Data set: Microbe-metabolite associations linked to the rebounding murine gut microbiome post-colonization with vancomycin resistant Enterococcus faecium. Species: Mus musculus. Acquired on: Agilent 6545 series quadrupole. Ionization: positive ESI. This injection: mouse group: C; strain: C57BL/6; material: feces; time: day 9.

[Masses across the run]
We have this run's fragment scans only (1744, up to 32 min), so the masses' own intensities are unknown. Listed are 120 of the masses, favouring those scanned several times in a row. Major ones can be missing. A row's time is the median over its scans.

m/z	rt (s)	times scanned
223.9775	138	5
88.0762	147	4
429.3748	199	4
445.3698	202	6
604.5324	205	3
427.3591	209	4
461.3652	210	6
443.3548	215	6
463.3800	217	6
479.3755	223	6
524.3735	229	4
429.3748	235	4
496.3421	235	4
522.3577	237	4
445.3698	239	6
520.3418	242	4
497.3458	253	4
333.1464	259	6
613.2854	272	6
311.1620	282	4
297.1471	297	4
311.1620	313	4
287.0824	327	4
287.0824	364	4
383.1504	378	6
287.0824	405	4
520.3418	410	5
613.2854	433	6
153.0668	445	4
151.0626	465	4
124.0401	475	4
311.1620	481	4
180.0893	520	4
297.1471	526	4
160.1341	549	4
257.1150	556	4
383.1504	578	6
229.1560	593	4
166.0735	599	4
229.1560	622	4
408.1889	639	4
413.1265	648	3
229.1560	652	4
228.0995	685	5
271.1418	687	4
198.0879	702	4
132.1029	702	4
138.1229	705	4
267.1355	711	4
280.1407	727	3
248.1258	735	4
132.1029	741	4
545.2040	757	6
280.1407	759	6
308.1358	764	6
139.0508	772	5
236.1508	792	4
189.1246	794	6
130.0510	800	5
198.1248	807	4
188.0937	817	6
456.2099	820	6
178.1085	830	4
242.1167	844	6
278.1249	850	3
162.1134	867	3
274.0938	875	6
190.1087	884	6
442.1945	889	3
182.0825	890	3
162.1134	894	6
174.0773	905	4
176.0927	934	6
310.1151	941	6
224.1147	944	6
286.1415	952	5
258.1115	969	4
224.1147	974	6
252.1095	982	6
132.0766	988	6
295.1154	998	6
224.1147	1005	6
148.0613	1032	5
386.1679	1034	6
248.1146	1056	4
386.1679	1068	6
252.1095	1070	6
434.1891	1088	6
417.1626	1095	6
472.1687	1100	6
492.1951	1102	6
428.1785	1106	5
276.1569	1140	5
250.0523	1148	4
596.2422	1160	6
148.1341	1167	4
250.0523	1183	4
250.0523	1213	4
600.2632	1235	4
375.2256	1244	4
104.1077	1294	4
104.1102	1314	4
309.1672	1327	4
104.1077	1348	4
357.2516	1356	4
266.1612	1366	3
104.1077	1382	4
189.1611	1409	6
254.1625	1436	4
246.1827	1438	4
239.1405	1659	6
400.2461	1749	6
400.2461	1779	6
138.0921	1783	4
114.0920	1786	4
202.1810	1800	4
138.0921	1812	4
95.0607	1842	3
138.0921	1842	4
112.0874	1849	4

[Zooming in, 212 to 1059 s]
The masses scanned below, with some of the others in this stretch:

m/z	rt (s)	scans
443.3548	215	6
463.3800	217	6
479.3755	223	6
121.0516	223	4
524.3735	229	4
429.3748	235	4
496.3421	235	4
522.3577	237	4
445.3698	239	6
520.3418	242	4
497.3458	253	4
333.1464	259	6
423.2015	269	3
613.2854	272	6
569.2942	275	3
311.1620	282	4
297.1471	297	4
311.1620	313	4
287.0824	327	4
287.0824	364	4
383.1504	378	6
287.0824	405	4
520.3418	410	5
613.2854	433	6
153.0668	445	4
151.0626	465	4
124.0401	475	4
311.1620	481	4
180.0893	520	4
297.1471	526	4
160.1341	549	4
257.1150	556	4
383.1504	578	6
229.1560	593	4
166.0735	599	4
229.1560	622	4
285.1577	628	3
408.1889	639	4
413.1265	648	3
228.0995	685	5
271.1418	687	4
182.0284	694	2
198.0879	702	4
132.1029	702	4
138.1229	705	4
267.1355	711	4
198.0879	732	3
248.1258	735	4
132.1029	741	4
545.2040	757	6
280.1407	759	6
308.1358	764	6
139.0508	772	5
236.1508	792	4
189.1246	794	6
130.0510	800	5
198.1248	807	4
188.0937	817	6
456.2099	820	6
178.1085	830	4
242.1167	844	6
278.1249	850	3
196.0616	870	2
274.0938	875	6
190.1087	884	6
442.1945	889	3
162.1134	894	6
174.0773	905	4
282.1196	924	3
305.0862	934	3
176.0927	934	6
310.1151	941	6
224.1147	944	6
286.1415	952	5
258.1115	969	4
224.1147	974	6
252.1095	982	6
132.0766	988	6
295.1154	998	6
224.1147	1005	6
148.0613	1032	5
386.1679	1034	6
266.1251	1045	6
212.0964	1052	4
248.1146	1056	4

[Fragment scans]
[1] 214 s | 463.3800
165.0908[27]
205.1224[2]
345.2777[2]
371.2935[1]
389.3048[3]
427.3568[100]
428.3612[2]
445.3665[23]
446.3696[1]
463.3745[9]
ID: Ion formula C29H51O4+; adduct and structure open. Confidence 0.99.
Peaks:
165.0908: C10H13O2+
427.3568: C29H47O2+ (2 H2O lost)
445.3665: C29H49O3+ (H2O lost)
463.3745: precursor

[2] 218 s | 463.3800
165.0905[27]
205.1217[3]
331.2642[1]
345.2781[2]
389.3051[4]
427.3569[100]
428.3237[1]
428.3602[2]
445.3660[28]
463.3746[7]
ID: Ion formula C29H51O4+; adduct and structure open. Confidence 0.99.
Peaks:
165.0905: C10H13O2+
427.3569: C29H47O2+ (2 H2O lost)
445.3660: C29H49O3+ (H2O lost)
463.3746: precursor

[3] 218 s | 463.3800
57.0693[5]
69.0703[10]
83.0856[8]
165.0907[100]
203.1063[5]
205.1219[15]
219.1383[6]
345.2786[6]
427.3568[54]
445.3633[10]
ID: [M+H]+ of C29H50O4; a weak lead is Cc1c(C)c2c(c(C)c1O)CCC(C)(CCCC(C)CCCC(C)(O)CCCC(C)(C)O)O2 or something close to it. Confidence 0.51. Likely class: Prenol lipids.
Chance of each structure for C29H50O4 [M+H]+:
Cc1c(C)c2c(c(C)c1O)CCC(C)(CCCC(C)CCCC(C)(O)CCCC(C)(C)O)O2 (0.37)
CC1=C(C)C(=O)C(CCC(C)(O)CCCC(C)CCCC(C)CCCC(C)(C)O)=C(C)C1=O (0.10)
Cc1c(C)c2c(c(C)c1O)CCC(C)(CCCC(C)CC(O)CC(C)CCCC(C)(C)O)O2 (0.09)
Cc1c(C)c2c(c(C)c1O)CC(O)C(C)(CCCC(C)CCCC(C)CCCC(C)CO)O2 (in silico) (0.04)
something else (0.40)
Peaks:
57.0693: C4H9+
69.0703: C5H9+
83.0856: C6H11+
165.0907: C10H13O2+
203.1063: C13H15O2+
205.1219: C13H17O2+
219.1383: C14H19O2+
345.2786: C23H37O2+ (C6H14O2 lost)
427.3568: C29H47O2+ (2 H2O lost)

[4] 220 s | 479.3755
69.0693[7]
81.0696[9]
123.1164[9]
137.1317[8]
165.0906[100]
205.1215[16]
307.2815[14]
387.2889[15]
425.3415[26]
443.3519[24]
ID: C29H51O5+; most likely C29H50O5 as [M+H]+. No structure assigned. Confidence 0.94.
Chance of each structure for C29H50O5 [M+H]+:
Cc1c(C)c2c(c(C)c1O)CCC(C)(CCCC(C)CCCC(C)(O)CCC(O)C(C)(C)O)O2 (0.29)
Cc1c(C)c2c(c(C)c1O)CCC(C)(CCCC(CO)CCCC(CO)CCCC(C)CO)O2 (0.07)
CCC(O)C(O)CCC(C)(O)CCCC(C)CCCC1(C)CCc2c(C)c(O)c(C)c(C)c2O1 (0.06)
something else (0.58)
Peaks:
69.0693: C5H9+
81.0696: C6H9+
123.1164: C9H15+
137.1317: C10H17+
165.0906: C10H13O2+
205.1215: C13H17O2+
425.3415: C29H45O2+ (3 H2O lost)
443.3519: C29H47O3+ (2 H2O lost)

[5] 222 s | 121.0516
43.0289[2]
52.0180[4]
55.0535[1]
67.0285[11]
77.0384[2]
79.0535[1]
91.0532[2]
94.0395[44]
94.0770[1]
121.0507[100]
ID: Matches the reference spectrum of Purine. Formula C5H4N4, ion [M+H]+, structure c1ncc2nc[nH]c2n1.
Peaks:
52.0180: C3H2N+ (C2H3N3 lost)
67.0285: C3H3N2+ (C2H2N2 lost)
94.0395: C4H4N3+ (HCN lost)
121.0507: precursor

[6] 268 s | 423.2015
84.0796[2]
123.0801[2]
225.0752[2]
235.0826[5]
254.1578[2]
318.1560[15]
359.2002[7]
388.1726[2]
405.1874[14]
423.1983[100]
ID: C18H35N2O5S2+; most likely C18H34N2O5S2 as [M+H]+. No structure assigned. Confidence 0.75. Likely class: Carboxylic acids and derivatives. A better scan would help confirm this.
Peaks:
84.0796: C5H10N+
123.0801: C8H11O+
318.1560: C15H28NO2S2+ (C3H7NO3 lost)
359.2002: C17H31N2O4S+ (CH4OS lost)
405.1874: C18H33N2O4S2+ (H2O lost)
423.1983: precursor

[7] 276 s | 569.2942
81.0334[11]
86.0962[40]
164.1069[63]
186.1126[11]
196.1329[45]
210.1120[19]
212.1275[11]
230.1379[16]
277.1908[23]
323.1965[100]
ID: By mass alone: 164.1069 C10H14NO+, 86.0962 C5H12N+, 81.0334 C5H5O+.

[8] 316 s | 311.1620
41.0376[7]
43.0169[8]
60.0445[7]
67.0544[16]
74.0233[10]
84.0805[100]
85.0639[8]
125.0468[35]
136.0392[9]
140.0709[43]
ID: C15H23N2O5+; most likely C15H22N2O5 as [M+H]+. No structure assigned. Confidence 0.90.
Chance of each structure for C15H22N2O5 [M+H]+:
COc1c(C)n(CCCCC(NC(C)=O)C(=O)O)ccc1=O (in silico) (0.10)
COc1cn(CCCCC(NC(C)=O)C(=O)O)c(C)cc1=O (in silico) (0.03)
something else (0.87)
Peaks:
41.0376: C3H5+
43.0169: C2H3O+
60.0445: C2H6NO+
67.0544: C5H7+
74.0233: C2H4NO2+
84.0805: C5H10N+
85.0639: C5H9O+
125.0468: C6H7NO2+•
136.0392: C7H6NO2+ (C8H17NO3 lost)
140.0709: C7H10NO2+ (C8H13NO3 lost)

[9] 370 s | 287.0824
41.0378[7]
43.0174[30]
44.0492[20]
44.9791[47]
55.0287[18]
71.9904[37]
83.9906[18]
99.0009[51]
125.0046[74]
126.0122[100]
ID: Tentative composition C10H15N4O4S+. Confidence 0.65.
Peaks:
41.0378: C3H5+
43.0174: C2H3O+
44.0492: C2H6N+
44.9791: CHS+
55.0287: C2H3N2+
71.9904: C2H2NS+
83.9906: C3H2NS+
99.0009: C3H3N2S+ (C7H12N2O4 lost)
125.0046: C6H5OS+ (C4H10N4O3 lost)
126.0122: C4H4N3S+ (C6H11NO4 lost)

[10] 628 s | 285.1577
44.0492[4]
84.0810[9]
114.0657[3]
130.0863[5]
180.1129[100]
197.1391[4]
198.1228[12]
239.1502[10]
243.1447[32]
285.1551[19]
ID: C12H21N4O4+; most likely C12H20N4O4 as [M+H]+. No structure assigned. Confidence 0.95.
Peaks:
84.0810: C5H10N+
130.0863: C6H12NO2+ (C6H9N3O2 lost)
180.1129: C9H14N3O+ (C3H7NO3 lost)
198.1228: C9H16N3O2+ (C3H5NO2 lost)
239.1502: C11H19N4O2+ (CH2O2 lost)
243.1447: C10H19N4O3+ (C2H2O lost)
285.1551: precursor

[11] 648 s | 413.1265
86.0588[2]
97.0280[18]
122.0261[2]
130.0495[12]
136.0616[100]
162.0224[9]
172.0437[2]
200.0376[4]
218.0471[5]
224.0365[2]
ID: C15H21N6O6S+; most likely C15H20N6O6S as [M+H]+. No structure assigned. Confidence 0.99. Likely class: 5'-deoxyribonucleosides.
Chance of each structure for C15H20N6O6S [M+H]+:
CC(=O)NC(CSCC1OC(n2cnc3c(N)ncnc32)C(O)C1O)C(=O)O (in silico) (0.22)
something else (0.78)
Peaks:
97.0280: C5H5O2+
130.0495: C5H8NO3+
136.0616: C5H6N5+
162.0224: C5H8NO3S+
200.0376: C8H10NO3S+
218.0471: C8H12NO4S+ (C7H9N5O2 lost)

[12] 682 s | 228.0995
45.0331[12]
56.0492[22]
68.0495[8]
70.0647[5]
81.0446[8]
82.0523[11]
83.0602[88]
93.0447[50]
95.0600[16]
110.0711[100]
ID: C9H14N3O4+; most likely C9H13N3O4 as [M+H]+. No structure assigned. Confidence 0.99.
Chance of each structure for C9H13N3O4 [M+H]+:
CC(O)C(=O)NC(Cc1cnc[nH]1)C(=O)O (in silico) (0.20)
something else (0.80)
Peaks:
45.0331: C2H5O+ (C7H9N3O3 lost)
56.0492: C3H6N+ (C6H8N2O4 lost)
68.0495: C4H6N+ (C5H8N2O4 lost)
70.0647: C4H8N+ (C5H6N2O4 lost)
81.0446: C4H5N2+ (C5H9NO4 lost)
83.0602: C4H7N2+ (C5H7NO4 lost)
93.0447: C5H5N2+ (C4H9NO4 lost)
95.0600: C5H7N2+ (C4H7NO4 lost)
110.0711: C5H8N3+ (C4H6O4 lost)

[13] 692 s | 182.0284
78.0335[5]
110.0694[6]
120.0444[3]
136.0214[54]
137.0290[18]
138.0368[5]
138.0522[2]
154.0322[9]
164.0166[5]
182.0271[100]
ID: Ion formula C8H8NO2S+; adduct and structure open. Confidence 0.99.
Chance of each structure for C8H7NO2S [M+H]+:
[1,3]thiazolo[3,2-a]pyridine-8a-carboxylic acid, O=C(O)C12C=CC=CN1C=CS2 (0.08)
O=C(O)C1CSc2ncccc21 (in silico) (0.05)
O=C([O-])C1CSc2cccc[n+]21 (in silico) (0.04)
something else (0.83)
Peaks:
78.0335: C5H4N+ (C3H4O2S lost)
120.0444: C7H6NO+ (CH2OS lost)
136.0214: C7H6NS+ (CH2O2 lost)
137.0290: C7H7NS+•
138.0368: C7H8NS+ (CO2 lost)
154.0322: C7H8NOS+ (CO lost)
164.0166: C8H6NOS+ (H2O lost)
182.0271: precursor

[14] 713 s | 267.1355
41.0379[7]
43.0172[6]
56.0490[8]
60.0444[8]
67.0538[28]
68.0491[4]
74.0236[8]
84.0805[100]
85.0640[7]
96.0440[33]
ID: Ion formula C13H19N2O4+; adduct and structure open. Confidence 0.96. Likely class: Carboxylic acids and derivatives.
Chance of each structure for C13H18N2O4 [M+H]+:
CC(=O)NC(CCCCn1ccc(=O)cc1)C(=O)O (in silico) (0.12)
CC(=O)NC(CCCC[n+]1cccc(O)c1)C(=O)[O-] (in silico) (0.03)
something else (0.85)
Peaks:
41.0379: C3H5+
43.0172: C2H3O+
56.0490: C3H6N+
60.0444: C2H6NO+
67.0538: C5H7+
68.0491: C4H6N+ (C9H13NO4 lost)
74.0236: C2H4NO2+ (C11H15NO2 lost)
84.0805: C5H10N+ (C8H9NO4 lost)
85.0640: C5H9O+ (C8H10N2O3 lost)
96.0440: C5H6NO+ (C8H13NO3 lost)

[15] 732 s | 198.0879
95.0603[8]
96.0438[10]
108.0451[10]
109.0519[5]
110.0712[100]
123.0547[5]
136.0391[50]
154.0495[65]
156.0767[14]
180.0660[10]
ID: Tentatively N-Acetylhistidine, CC(=O)NC(Cc1cnc[nH]1)C(=O)O (C8H11N3O3, [M+H]+). Confidence 0.60.
Chance of each structure for C8H11N3O3 [M+H]+:
N-Acetylhistidine, CC(=O)NC(Cc1cnc[nH]1)C(=O)O (0.60)
2-acetamido-3-(1H-imidazol-2-yl)propanoic acid, CC(=O)NC(Cc1ncc[nH]1)C(=O)O (in silico) (0.05)
3-(1-acetylimidazol-2-yl)-2-aminopropanoic acid, CC(=O)n1ccnc1CC(N)C(=O)O (0.03)
something else (0.32)
Peaks:
95.0603: C5H7N2+ (C3H5NO3 lost)
96.0438: C5H6NO+ (C3H6N2O2 lost)
110.0712: C5H8N3+ (C3H4O3 lost)
123.0547: C6H7N2O+ (C2H5NO2 lost)
136.0391: C7H6NO2+ (CH6N2O lost)
154.0495: C7H8NO3+ (CH4N2 lost)
156.0767: C6H10N3O2+ (C2H2O lost)

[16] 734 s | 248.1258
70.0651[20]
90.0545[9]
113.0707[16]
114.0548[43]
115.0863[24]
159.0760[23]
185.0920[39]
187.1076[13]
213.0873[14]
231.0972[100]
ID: C9H18N3O5+; most likely C9H17N3O5 as [M+H]+. No structure assigned. Confidence 0.98.
Peaks:
70.0651: C4H8N+ (C5H10N2O5 lost)
90.0545: C3H8NO2+ (C6H10N2O3 lost)
113.0707: C5H9N2O+ (C4H9NO4 lost)
114.0548: C5H8NO2+ (C4H10N2O3 lost)
115.0863: C5H11N2O+ (C4H7NO4 lost)
159.0760: C6H11N2O3+ (C3H7NO2 lost)
185.0920: C8H13N2O3+ (CH5NO2 lost)
187.1076: C8H15N2O3+ (CH3NO2 lost)
213.0873: C9H13N2O4+ (H2O + NH3 lost)
231.0972: C9H15N2O5+ (NH3 lost)

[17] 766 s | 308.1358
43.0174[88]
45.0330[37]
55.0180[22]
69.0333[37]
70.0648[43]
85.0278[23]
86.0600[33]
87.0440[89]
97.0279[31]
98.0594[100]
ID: C12H22NO8+; most likely C12H21NO8 as [M+H]+. No structure assigned. Confidence 0.92.
Peaks:
43.0174: C2H3O+
45.0330: C2H5O+
55.0180: C3H3O+
69.0333: C4H5O+
70.0648: C4H8N+
85.0278: C4H5O2+
86.0600: C4H8NO+
87.0440: C4H7O2+
97.0279: C5H5O2+
98.0594: C5H8NO+

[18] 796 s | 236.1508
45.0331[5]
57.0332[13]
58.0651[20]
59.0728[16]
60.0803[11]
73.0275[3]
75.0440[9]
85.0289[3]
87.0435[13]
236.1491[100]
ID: Ion formula C10H22NO5+; adduct and structure open. Confidence 0.99.
Peaks:
45.0331: C2H5O+ (C8H17NO4 lost)
57.0332: C3H5O+ (C7H17NO4 lost)
58.0651: C3H8N+ (C7H14O5 lost)
60.0803: C3H10N+ (C7H12O5 lost)
73.0275: C3H5O2+ (C7H17NO3 lost)
75.0440: C3H7O2+ (C7H15NO3 lost)
85.0289: C4H5O2+
87.0435: C4H7O2+ (C6H15NO3 lost)
236.1491: precursor

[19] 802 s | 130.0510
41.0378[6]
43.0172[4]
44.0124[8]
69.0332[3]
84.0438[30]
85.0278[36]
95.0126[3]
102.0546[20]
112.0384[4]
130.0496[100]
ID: Ion formula C5H8NO3+; adduct and structure open. Confidence 0.99.
Peaks:
41.0378: C3H5+ (C2H3NO3 lost)
43.0172: C2H3O+ (C3H5NO2 lost)
44.0124: CH2NO+ (C4H6O2 lost)
69.0332: C4H5O+ (CH3NO2 lost)
84.0438: C4H6NO+ (CH2O2 lost)
85.0278: C4H5O2+ (CH3NO lost)
95.0126: C5H3O2+ (H2O + NH3 lost)
102.0546: C4H8NO2+ (CO lost)
112.0384: C5H6NO2+ (H2O lost)
130.0496: precursor

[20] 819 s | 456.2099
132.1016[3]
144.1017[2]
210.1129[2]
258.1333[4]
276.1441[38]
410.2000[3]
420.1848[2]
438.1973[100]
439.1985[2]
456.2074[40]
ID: C18H34NO12+; most likely C18H33NO12 as [M+H]+. No structure assigned. Confidence 0.95.
Peaks:
276.1441: C12H22NO6+ (C6H12O6 lost)
438.1973: C18H32NO11+ (H2O lost)
456.2074: precursor

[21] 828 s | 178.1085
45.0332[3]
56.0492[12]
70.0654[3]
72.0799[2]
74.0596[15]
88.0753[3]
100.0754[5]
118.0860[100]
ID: Ion formula C7H16NO4+; adduct and structure open. Confidence 1.00.
Peaks:
56.0492: C3H6N+ (C4H10O4 lost)
74.0596: C3H8NO+ (C4H8O3 lost)
100.0754: C5H10NO+ (C2H6O3 lost)
118.0860: C5H12NO2+ (C2H4O2 lost)

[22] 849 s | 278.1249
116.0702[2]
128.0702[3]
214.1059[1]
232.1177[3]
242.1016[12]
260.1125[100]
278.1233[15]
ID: C11H20NO7+; most likely C11H19NO7 as [M+H]+. No structure assigned. Confidence 0.99.
Chance of each structure for C11H19NO7 [M+H]+:
N-(1-Deoxy-1-fructosyl)proline, O=C(O)C1CCCN1CC1(O)OC(CO)C(O)C1O (0.27)
O=C(O)C1CCCN1CC1(O)OCC(O)C(O)C1O (0.16)
O=C(OCC1OC(O)C(O)C(O)C1O)C1CCCN1 (0.04)
O=CC(O)C(O)C(O)C(O)CN1CCCC1C(=O)O (in silico) (0.04)
something else (0.49)
Peaks:
242.1016: C11H16NO5+ (2 H2O lost)
260.1125: C11H18NO6+ (H2O lost)
278.1233: precursor

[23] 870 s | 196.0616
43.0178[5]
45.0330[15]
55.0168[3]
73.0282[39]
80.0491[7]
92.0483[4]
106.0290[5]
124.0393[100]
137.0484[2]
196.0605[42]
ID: C9H10NO4+; most likely C9H10NO4 as [M]+. No structure assigned. Confidence 0.79. Likely class: Pyridines and derivatives.
Chance of each structure for C9H10NO4 [M]+:
O=C(O)CC[n+]1cccc(C(=O)O)c1 (in silico) (0.17)
O=C(O)CC[n+]1ccc(C(=O)O)cc1 (in silico) (0.06)
something else (0.77)
Peaks:
43.0178: C2H3O+ (C7H7NO3 lost)
45.0330: C2H5O+ (C7H5NO3 lost)
73.0282: C3H5O2+ (C6H5NO2 lost)
80.0491: C5H6N+ (C4H4O4 lost)
106.0290: C6H4NO+ (C3H6O3 lost)
124.0393: C6H6NO2+ (C3H4O2 lost)
196.0605: precursor

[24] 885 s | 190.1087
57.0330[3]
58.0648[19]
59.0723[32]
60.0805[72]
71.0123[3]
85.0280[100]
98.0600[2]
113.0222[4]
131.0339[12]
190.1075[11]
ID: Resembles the [M]+ spectrum of Propionylcarnitine (CCC(=O)OC(CC(=O)O)C[N+](C)(C)C, m/z 218.1387); the precursor differs by -C2H4. Ion formula C8H16NO4+. Probably C2H4 fewer (chain two carbons shorter); the site is not known. The formula is firmer than the structure.
Peaks:
57.0330: C3H5O+ (C5H11NO3 lost)
58.0648: C3H8N+ (C5H8O4 lost)
60.0805: C3H10N+ (C5H6O4 lost)
85.0280: C4H5O2+ (C4H11NO2 lost)
131.0339: C5H7O4+ (C3H9N lost)
190.1075: precursor

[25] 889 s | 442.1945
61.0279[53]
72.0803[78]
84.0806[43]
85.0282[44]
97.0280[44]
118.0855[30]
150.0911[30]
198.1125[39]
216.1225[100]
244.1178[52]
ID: C17H32NO12+; most likely C17H31NO12 as [M+H]+. No structure assigned. Confidence 0.89.
Peaks:
61.0279: C2H5O2+
72.0803: C4H10N+
84.0806: C5H10N+
85.0282: C4H5O2+
97.0280: C5H5O2+
118.0855: C5H12NO2+
150.0911: C9H12NO+
198.1125: C10H16NO3+
216.1225: C10H18NO4+
244.1178: C11H18NO5+ (C6H14O7 lost)

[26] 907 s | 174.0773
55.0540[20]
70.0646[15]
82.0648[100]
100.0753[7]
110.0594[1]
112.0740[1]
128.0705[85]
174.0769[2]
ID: C7H12NO4+; most likely C7H11NO4 as [M+H]+. No structure assigned. Confidence 0.87.
Peaks:
55.0540: C4H7+ (C3H5NO4 lost)
70.0646: C4H8N+ (C3H4O4 lost)
82.0648: C5H8N+ (C2H4O4 lost)
100.0753: C5H10NO+ (C2H2O3 lost)
128.0705: C6H10NO2+ (CH2O2 lost)
174.0769: precursor

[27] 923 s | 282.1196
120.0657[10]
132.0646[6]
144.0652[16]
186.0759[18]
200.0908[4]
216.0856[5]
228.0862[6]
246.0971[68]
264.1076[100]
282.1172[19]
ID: C10H20NO8+; most likely C10H19NO8 as [M+H]+. No structure assigned. Confidence 0.95.
Peaks:
120.0657: C4H10NO3+ (C6H10O5 lost)
132.0646: C5H10NO3+ (C5H10O5 lost)
144.0652: C6H10NO3+ (C4H10O5 lost)
186.0759: C8H12NO4+
216.0856: C9H14NO5+
228.0862: C10H14NO5+ (3 H2O lost)
246.0971: C10H16NO6+ (2 H2O lost)
264.1076: C10H18NO7+ (H2O lost)
282.1172: precursor

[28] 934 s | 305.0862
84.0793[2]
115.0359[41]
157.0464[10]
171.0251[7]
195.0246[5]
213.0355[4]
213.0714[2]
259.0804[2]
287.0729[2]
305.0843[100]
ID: C10H18NaO9+; most likely C10H18O9 as [M+Na]+. No structure assigned. Confidence 0.93.
Peaks:
115.0359: C3H8NaO3+ (C7H10O6 lost)
157.0464: C5H10NaO4+ (C5H8O5 lost)
171.0251: C5H8NaO5+ (C5H10O4 lost)
213.0355: C7H10NaO6+ (C3H8O3 lost)
287.0729: C10H16NaO8+ (H2O lost)
305.0843: precursor

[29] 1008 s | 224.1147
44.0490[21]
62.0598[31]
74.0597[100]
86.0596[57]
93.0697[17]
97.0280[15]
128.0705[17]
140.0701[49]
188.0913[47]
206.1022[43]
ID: C8H18NO6+; most likely C8H17NO6 as [M+H]+. No structure assigned. Confidence 0.76.
Peaks:
44.0490: C2H6N+ (C6H12O6 lost)
62.0598: C2H8NO+ (C6H10O5 lost)
74.0597: C3H8NO+ (C5H10O5 lost)
86.0596: C4H8NO+ (C4H10O5 lost)
93.0697: C7H9+
97.0280: C5H5O2+
128.0705: C6H10NO2+
140.0701: C7H10NO2+
188.0913: C8H14NO4+ (2 H2O lost)
206.1022: C8H16NO5+ (H2O lost)

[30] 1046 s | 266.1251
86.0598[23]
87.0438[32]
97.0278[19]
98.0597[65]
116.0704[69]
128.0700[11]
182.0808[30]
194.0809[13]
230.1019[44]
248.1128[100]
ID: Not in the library, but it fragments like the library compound (CC(NC(C=O)C(O)C(O)C(O)CO)C(O)O) offset by +12.0000 = +C. That gives C10H19NO7 ([M+H]+). Treat the relationship as a lead only.
Peaks:
86.0598: C4H8NO+ (C6H12O6 lost)
97.0278: C5H5O2+
98.0597: C5H8NO+ (C5H12O6 lost)
116.0704: C5H10NO2+ (C5H10O5 lost)
128.0700: C6H10NO2+ (C4H10O5 lost)
182.0808: C9H12NO3+
194.0809: C10H12NO3+
230.1019: C10H16NO5+ (2 H2O lost)
248.1128: C10H18NO6+ (H2O lost)

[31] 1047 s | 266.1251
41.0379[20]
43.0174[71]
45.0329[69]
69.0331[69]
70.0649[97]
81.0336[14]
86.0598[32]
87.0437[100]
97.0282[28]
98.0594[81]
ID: C10H20NO7+; most likely C10H19NO7 as [M+H]+. No structure assigned. Confidence 0.99.
Chance of each structure for C10H19NO7 [M+H]+:
O=C(O)CCCNCC1(O)OCC(O)C(O)C1O (0.18)
1-[(3-carboxypropyl)amino]-1-deoxy-fructofuranose, O=C(O)CCCNCC1(O)OC(CO)C(O)C1O (0.17)
something else (0.65)
Peaks:
41.0379: C3H5+
43.0174: C2H3O+
45.0329: C2H5O+
69.0331: C4H5O+ (C6H15NO6 lost)
70.0649: C4H8N+ (C6H12O7 lost)
81.0336: C5H5O+
86.0598: C4H8NO+ (C6H12O6 lost)
87.0437: C4H7O2+ (C6H13NO5 lost)
97.0282: C5H5O2+
98.0594: C5H8NO+ (C5H12O6 lost)

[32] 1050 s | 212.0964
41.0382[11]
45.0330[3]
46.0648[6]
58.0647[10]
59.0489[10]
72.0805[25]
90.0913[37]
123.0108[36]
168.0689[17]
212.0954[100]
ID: Ion formula C7H18NO4S+; adduct and structure open. Confidence 1.00.
Peaks:
41.0382: C3H5+
45.0330: C2H5O+ (C5H13NO3S lost)
46.0648: C2H8N+ (C5H10O4S lost)
58.0647: C3H8N+ (C4H10O4S lost)
59.0489: C3H7O+ (C4H11NO3S lost)
72.0805: C4H10N+ (C3H8O4S lost)
90.0913: C4H12NO+ (C3H6O3S lost)
123.0108: C3H7O3S+ (C4H11NO lost)
168.0689: C5H14NO3S+ (C2H4O lost)
212.0954: precursor

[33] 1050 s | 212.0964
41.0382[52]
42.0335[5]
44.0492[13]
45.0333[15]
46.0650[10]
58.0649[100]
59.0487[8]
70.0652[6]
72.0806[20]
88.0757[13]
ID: Ion formula C7H18NO4S+; adduct and structure open. Confidence 0.98.
Peaks:
41.0382: C3H5+
42.0335: C2H4N+
44.0492: C2H6N+ (C5H12O4S lost)
45.0333: C2H5O+ (C5H13NO3S lost)
46.0650: C2H8N+ (C5H10O4S lost)
58.0649: C3H8N+ (C4H10O4S lost)
59.0487: C3H7O+ (C4H11NO3S lost)
70.0652: C4H8N+
72.0806: C4H10N+ (C3H8O4S lost)
88.0757: C4H10NO+ (C3H8O3S lost)

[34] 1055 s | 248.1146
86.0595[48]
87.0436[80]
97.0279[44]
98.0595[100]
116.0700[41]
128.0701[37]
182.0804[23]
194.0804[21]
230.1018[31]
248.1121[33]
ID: Ion formula C10H18NO6+; adduct and structure open. Confidence 1.00. Likely class: Carboxylic acids and derivatives.
Peaks:
86.0595: C4H8NO+ (C6H10O5 lost)
87.0436: C4H7O2+ (C6H11NO4 lost)
97.0279: C5H5O2+ (C5H13NO4 lost)
98.0595: C5H8NO+ (C5H10O5 lost)
116.0700: C5H10NO2+ (C5H8O4 lost)
128.0701: C6H10NO2+ (C4H8O4 lost)
182.0804: C9H12NO3+
194.0804: C10H12NO3+ (3 H2O lost)
230.1018: C10H16NO5+ (H2O lost)
248.1121: precursor

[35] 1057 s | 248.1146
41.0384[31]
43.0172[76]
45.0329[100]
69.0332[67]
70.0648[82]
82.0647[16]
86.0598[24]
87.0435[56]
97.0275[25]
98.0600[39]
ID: Tentative composition C10H18NO6+. Confidence 0.68.
Peaks:
41.0384: C3H5+
43.0172: C2H3O+
45.0329: C2H5O+
69.0332: C4H5O+ (C6H13NO5 lost)
70.0648: C4H8N+ (C6H10O6 lost)
82.0647: C5H8N+ (C5H10O6 lost)
86.0598: C4H8NO+ (C6H10O5 lost)
87.0435: C4H7O2+ (C6H11NO4 lost)
97.0275: C5H5O2+ (C5H13NO4 lost)
98.0600: C5H8NO+ (C5H10O5 lost)

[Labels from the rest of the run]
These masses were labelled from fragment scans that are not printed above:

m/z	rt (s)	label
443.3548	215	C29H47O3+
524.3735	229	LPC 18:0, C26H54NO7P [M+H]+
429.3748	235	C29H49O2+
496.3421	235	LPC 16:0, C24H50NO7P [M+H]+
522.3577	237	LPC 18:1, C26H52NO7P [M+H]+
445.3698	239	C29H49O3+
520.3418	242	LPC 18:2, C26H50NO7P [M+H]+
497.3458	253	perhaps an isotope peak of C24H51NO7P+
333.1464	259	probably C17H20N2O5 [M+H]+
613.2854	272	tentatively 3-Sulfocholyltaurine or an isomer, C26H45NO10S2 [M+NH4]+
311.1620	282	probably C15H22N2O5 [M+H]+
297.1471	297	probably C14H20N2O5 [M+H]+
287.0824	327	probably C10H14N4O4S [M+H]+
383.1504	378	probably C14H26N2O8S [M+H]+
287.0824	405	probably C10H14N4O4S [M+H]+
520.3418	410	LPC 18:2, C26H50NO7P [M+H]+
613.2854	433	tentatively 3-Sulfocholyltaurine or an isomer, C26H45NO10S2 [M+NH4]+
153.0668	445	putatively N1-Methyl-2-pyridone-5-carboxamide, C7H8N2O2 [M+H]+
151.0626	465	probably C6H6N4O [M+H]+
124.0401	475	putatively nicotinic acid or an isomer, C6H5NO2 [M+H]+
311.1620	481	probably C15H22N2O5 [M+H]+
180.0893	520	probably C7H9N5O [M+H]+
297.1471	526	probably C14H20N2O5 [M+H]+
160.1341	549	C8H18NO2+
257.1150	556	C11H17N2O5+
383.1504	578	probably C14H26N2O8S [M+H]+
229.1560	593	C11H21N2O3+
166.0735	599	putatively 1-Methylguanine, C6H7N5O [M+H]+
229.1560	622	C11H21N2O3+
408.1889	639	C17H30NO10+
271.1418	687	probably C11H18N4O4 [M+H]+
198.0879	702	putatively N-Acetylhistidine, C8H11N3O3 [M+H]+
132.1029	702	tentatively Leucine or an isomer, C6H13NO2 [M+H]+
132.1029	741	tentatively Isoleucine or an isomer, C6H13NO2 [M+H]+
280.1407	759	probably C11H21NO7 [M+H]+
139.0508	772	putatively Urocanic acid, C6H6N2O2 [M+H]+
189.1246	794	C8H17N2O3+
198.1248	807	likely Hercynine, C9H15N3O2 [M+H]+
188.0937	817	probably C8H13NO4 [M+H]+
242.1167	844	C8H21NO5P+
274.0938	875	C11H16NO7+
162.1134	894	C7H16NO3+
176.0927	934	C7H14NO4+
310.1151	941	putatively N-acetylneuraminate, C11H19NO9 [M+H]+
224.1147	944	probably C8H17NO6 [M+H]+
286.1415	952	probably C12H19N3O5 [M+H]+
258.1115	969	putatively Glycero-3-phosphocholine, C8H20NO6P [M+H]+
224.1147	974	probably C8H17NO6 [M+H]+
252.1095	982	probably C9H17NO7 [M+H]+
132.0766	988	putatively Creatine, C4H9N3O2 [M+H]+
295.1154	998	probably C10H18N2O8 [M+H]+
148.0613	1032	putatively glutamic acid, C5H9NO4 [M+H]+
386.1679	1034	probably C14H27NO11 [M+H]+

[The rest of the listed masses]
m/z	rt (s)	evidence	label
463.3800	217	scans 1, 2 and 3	tentatively Cc1c(C)c2c(c(C)c1O)CCC(C)(CCCC(C)CCCC(C)(O)CCCC(C)(C)O)O2 or an isomer, C29H50O4 [M+H]+
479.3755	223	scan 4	probably C29H50O5 [M+H]+
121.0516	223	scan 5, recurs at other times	putatively Purine, C5H4N4 [M+H]+ (perhaps background, or a peak's tail)
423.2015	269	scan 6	probably C18H34N2O5S2 [M+H]+
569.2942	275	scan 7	unknown
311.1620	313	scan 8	probably C15H22N2O5 [M+H]+
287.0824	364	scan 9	tentatively C10H15N4O4S+
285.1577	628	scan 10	probably C12H20N4O4 [M+H]+
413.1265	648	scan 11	probably C15H20N6O6S [M+H]+
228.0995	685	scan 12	probably C9H13N3O4 [M+H]+
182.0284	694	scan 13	C8H8NO2S+
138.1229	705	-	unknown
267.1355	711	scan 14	C13H19N2O4+
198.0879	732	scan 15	tentatively N-Acetylhistidine, C8H11N3O3 [M+H]+
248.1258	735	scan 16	probably C9H17N3O5 [M+H]+
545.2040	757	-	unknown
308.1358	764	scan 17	probably C12H21NO8 [M+H]+
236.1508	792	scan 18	C10H22NO5+
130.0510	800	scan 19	C5H8NO3+
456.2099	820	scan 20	probably C18H33NO12 [M+H]+
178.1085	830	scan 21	C7H16NO4+
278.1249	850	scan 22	probably C11H19NO7 [M+H]+
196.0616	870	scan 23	probably C9H10NO4 [M]+
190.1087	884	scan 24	C8H16NO4+
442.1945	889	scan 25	probably C17H31NO12 [M+H]+
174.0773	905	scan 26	probably C7H11NO4 [M+H]+
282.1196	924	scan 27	probably C10H19NO8 [M+H]+
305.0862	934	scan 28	probably C10H18O9 [M+Na]+
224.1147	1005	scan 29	probably C8H17NO6 [M+H]+
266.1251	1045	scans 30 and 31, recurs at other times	probably C10H19NO7 [M+H]+ (perhaps background, or a peak's tail)
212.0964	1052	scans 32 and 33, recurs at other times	C7H18NO4S+ (perhaps background, or a peak's tail)
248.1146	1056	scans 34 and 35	C10H18NO6+